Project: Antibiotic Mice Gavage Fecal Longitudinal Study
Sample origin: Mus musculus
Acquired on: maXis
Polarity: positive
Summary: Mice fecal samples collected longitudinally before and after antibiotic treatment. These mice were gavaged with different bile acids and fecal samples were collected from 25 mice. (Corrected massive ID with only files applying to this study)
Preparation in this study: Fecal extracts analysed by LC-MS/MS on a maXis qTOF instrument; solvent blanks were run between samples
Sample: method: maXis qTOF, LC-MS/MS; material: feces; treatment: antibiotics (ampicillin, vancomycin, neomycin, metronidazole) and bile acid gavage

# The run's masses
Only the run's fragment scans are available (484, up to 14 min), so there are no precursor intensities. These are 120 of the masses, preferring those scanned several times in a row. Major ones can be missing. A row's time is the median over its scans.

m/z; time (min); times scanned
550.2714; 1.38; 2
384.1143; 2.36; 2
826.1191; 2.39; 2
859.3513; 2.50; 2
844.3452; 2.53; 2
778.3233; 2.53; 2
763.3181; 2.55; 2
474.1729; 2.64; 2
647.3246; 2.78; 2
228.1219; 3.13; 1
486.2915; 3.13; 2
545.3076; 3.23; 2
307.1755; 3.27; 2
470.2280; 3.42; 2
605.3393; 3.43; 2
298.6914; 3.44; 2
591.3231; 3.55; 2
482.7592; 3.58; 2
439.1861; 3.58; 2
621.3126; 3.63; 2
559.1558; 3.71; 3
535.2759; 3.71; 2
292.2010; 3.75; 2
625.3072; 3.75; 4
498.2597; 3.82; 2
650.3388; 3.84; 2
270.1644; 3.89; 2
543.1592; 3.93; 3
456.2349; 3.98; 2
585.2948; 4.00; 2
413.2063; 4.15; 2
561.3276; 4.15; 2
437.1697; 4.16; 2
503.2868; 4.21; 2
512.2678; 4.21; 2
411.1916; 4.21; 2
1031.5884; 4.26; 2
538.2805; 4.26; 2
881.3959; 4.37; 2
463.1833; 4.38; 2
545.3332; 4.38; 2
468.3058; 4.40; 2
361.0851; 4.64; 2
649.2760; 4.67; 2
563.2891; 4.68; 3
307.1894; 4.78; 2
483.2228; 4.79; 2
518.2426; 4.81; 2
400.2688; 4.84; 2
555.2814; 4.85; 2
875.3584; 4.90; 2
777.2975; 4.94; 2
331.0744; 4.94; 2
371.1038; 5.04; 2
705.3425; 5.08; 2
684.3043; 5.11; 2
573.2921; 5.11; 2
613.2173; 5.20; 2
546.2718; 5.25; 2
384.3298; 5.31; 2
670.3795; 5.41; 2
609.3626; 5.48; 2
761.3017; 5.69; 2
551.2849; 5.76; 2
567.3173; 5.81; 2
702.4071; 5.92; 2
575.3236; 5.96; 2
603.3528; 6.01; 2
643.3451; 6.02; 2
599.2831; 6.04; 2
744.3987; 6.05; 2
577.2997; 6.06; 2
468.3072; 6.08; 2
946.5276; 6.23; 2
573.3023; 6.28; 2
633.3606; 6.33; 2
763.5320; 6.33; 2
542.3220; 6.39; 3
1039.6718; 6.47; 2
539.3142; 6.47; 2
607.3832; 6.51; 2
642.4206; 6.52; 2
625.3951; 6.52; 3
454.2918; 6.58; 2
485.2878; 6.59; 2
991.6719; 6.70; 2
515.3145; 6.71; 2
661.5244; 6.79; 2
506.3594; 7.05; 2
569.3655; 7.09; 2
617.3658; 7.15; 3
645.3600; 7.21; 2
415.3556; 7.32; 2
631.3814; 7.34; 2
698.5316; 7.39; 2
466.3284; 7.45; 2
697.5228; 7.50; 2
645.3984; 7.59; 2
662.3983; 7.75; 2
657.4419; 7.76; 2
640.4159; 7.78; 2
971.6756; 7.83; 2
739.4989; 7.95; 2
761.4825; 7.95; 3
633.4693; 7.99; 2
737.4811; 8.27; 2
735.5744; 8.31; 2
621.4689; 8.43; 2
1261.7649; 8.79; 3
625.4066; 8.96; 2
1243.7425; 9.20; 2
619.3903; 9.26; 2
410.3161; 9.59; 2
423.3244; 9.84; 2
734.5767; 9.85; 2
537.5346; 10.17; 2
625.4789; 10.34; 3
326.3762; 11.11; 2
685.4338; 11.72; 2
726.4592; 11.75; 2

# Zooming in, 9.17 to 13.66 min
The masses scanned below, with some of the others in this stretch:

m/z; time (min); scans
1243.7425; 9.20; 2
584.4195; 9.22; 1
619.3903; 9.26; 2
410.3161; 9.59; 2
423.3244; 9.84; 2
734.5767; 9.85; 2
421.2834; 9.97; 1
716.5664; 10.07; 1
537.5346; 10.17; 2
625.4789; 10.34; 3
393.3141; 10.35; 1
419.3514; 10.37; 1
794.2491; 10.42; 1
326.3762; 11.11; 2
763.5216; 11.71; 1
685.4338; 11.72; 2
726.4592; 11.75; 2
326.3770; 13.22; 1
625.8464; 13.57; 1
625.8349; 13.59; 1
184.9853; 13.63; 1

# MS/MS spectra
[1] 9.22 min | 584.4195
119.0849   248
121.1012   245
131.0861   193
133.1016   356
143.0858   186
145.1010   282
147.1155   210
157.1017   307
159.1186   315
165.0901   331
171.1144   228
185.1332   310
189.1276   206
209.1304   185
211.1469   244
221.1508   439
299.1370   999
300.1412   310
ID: Fragments with one fitting formula: 157.1017 C12H13+, 145.1010 C11H13+, 143.0858 C11H11+, 133.1016 C10H13+, 131.0861 C10H11+, 121.1012 C9H13+, 119.0849 C9H11+. No confident formula. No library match.

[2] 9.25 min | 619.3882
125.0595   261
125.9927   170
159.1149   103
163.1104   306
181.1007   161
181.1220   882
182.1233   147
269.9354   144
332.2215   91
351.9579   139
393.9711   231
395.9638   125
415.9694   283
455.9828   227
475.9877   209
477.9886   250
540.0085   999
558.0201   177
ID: Fragments with one fitting formula: 125.0595 C7H9O2+. No confident formula. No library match.

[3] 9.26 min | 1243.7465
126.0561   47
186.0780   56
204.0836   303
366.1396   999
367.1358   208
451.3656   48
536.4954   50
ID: Tentative composition C60H111N2O24+. This scan alone may not settle the call. Estimated probability 0.67.
Fragment ions: 366.1396 C14H24NO10+; 367.1358 C13H23N2O10+
Structure candidates for C60H110N2O24 [M+H]+, most likely first: GA1 t18:0/16:1, CCCCCCCCCC=CCCCCC(=O)NC(COC1OC(CO)C(OC2OC(CO)C(OC3OC(CO)C(O)C(OC4OC(CO)C(O)C(O)C4O)C3NC(C)=O)C(O)C2O)C(O)C1O)C(O)C(O)CCCCCCCCCCCCCC (0.11); Gb4Cer t18:0/16:1, CCCCCCC=CCCCCCCCC(=O)NC(COC1OC(CO)C(OC2OC(CO)C(OC3OC(CO)C(O)C(OC4OC(CO)C(O)C(O)C4NC(C)=O)C3O)C(O)C2O)C(O)C1O)C(O)C(O)CCCCCCCCCCCCCC (0.07); iGb4Cer t18:0/16:1, CCCCCCC=CCCCCCCCC(=O)NC(COC1OC(CO)C(OC2OC(CO)C(O)C(OC3OC(CO)C(O)C(OC4OC(CO)C(O)C(O)C4NC(C)=O)C3O)C2O)C(O)C1O)C(O)C(O)CCCCCCCCCCCCCC (0.03); something else (0.79)

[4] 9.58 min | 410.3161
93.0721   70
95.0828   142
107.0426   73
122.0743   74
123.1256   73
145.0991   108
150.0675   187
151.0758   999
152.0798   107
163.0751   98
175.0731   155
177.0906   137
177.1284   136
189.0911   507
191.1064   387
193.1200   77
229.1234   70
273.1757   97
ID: Fragments with one fitting formula: 151.0758 C9H11O2+. No confident formula. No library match.

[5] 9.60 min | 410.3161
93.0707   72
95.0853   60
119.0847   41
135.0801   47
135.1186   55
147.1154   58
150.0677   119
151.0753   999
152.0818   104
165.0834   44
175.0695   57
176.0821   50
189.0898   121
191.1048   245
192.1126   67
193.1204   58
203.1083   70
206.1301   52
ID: Fragments with one fitting formula: 152.0818 C7H10N3O+, 95.0853 C7H11+. No confident formula. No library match.

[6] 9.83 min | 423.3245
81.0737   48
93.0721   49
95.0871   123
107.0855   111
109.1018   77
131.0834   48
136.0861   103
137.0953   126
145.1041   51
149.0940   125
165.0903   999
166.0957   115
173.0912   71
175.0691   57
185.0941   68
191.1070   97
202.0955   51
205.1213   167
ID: Tentative composition C29H43O2+. Estimated probability 0.54.
Fragment ions: 107.0855 C8H11+; 109.1018 C8H13+; 137.0953 C9H13O+; 165.0903 C10H13O2+; 191.1070 C12H15O2+; 205.1213 C13H17O2+

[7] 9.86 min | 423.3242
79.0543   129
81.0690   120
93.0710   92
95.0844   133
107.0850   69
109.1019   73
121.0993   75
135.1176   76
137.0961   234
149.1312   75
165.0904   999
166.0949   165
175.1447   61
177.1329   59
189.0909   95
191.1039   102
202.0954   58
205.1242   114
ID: The ion is C29H43O2+. This scan alone may not settle the call. Estimated probability 0.92.
Fragment ions: 79.0543 C6H7+; 81.0690 C6H9+; 107.0850 C8H11+; 109.1019 C8H13+; 135.1176 C10H15+; 137.0961 C9H13O+; 165.0904 C10H13O2+; 189.0909 C12H13O2+

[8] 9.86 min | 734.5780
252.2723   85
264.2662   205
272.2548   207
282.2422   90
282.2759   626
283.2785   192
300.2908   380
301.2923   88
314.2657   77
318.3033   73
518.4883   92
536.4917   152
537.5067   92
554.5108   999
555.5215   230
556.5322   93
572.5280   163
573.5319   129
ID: The ion is C40H80NO10+. This scan alone may not settle the call.

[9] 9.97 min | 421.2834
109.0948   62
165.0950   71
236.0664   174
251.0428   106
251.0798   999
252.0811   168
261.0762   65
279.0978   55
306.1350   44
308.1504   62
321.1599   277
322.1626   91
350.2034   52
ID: Tentative composition C27H37N2O2+. This scan alone may not settle the call.

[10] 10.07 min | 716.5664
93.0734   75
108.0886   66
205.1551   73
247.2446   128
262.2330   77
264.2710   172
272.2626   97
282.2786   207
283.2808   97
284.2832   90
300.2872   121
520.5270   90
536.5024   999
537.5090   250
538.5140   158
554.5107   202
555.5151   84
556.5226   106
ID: Likely formula C40H77NO9 ([M+H]+, ion C40H78NO9+). This scan alone may not settle the call. Estimated probability 0.75.
Fragment ions: 282.2786 C18H36NO+; 536.5024 C34H66NO3+; 556.5226 C38H68O2+•

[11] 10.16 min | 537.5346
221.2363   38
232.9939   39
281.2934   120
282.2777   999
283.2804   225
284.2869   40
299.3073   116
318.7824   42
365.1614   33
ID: Likely formula C34H68N2O2 ([M+H]+, ion C34H69N2O2+). This scan alone may not settle the call. Estimated probability 0.93.
Fragment ions: 282.2777 C18H36NO+
Structure candidates for C34H68N2O2 [M+H]+, most likely first: N-[2-(hexadecanoylamino)ethyl]hexadecanamide, CCCCCCCCCCCCCCCC(=O)NCCNC(=O)CCCCCCCCCCCCCCC (0.45); something else (0.55)

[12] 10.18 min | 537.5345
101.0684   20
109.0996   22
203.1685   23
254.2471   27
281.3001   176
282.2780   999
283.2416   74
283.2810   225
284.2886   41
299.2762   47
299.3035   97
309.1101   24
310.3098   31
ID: Likely formula C34H68N2O2 ([M+H]+, ion C34H69N2O2+). This scan alone may not settle the call. Estimated probability 0.93.
Fragment ions: 282.2780 C18H36NO+; 283.2416 C21H31+
Structure candidates for C34H68N2O2 [M+H]+, most likely first: N-[2-(hexadecanoylamino)ethyl]hexadecanamide, CCCCCCCCCCCCCCCC(=O)NCCNC(=O)CCCCCCCCCCCCCCC (0.45); something else (0.55)

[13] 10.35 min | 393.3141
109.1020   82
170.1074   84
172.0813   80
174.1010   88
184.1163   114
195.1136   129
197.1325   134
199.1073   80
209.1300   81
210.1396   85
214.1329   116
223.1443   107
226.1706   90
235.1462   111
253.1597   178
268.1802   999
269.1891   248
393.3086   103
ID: Tentative composition C28H41O+. This scan alone may not settle the call.

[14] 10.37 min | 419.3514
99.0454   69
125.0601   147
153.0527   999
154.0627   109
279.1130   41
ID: The ion is C27H47O3+. This scan alone may not settle the call. Much of the strong signal is not assigned to this ion.

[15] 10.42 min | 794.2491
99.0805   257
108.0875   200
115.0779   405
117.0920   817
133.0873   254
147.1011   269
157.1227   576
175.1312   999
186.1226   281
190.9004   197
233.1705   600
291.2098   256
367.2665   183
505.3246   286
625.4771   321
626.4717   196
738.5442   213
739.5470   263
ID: Fragments with one fitting formula: 157.1227 C9H17O2+, 99.0805 C6H11O+. No confident formula. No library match.

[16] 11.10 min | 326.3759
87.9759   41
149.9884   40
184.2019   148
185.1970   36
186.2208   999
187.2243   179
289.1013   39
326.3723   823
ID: Ranked ion formulas (unconfirmed): C22H48N+ 0.36. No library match.

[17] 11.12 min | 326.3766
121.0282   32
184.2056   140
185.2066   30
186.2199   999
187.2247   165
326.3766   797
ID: Tentative composition C22H48N+. This scan alone may not settle the call.

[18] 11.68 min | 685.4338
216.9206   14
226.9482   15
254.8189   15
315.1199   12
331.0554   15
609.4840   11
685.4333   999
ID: The ion is C42H63NaO4P+. Another ion of the same compound would help confirm this.

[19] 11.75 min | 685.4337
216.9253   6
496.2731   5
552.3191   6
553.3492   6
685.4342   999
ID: Tentative composition C42H63NaO4P+. Another ion of the same compound would help confirm this.

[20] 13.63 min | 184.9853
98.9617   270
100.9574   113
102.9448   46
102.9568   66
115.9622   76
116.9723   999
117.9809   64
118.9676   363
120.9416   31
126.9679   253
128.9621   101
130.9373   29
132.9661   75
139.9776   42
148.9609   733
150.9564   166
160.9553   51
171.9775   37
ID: Reads as inorganic or metal-containing ion. Estimated probability 0.80.

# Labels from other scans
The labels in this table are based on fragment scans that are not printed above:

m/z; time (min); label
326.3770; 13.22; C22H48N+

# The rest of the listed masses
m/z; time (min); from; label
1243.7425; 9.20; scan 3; tentatively C60H111N2O24+
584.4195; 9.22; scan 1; no label
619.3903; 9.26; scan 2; no label
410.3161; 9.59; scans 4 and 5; no label
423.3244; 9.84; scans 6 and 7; tentatively C29H43O2+
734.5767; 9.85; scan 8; probably C40H80NO10+
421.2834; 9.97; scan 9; tentatively C27H37N2O2+
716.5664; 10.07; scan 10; probably C40H77NO9 [M+H]+
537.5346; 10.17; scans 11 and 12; probably C34H68N2O2 [M+H]+
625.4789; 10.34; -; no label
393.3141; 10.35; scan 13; tentatively C28H41O+
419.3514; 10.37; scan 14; probably C27H47O3+ (the spectrum may be mixed)
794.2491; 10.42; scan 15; no label
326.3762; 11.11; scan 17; tentatively C22H48N+
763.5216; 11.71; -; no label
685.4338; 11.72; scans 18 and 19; probably C42H63NaO4P+
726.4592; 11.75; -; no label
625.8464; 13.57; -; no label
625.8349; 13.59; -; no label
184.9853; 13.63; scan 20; probably an inorganic or metal-containing ion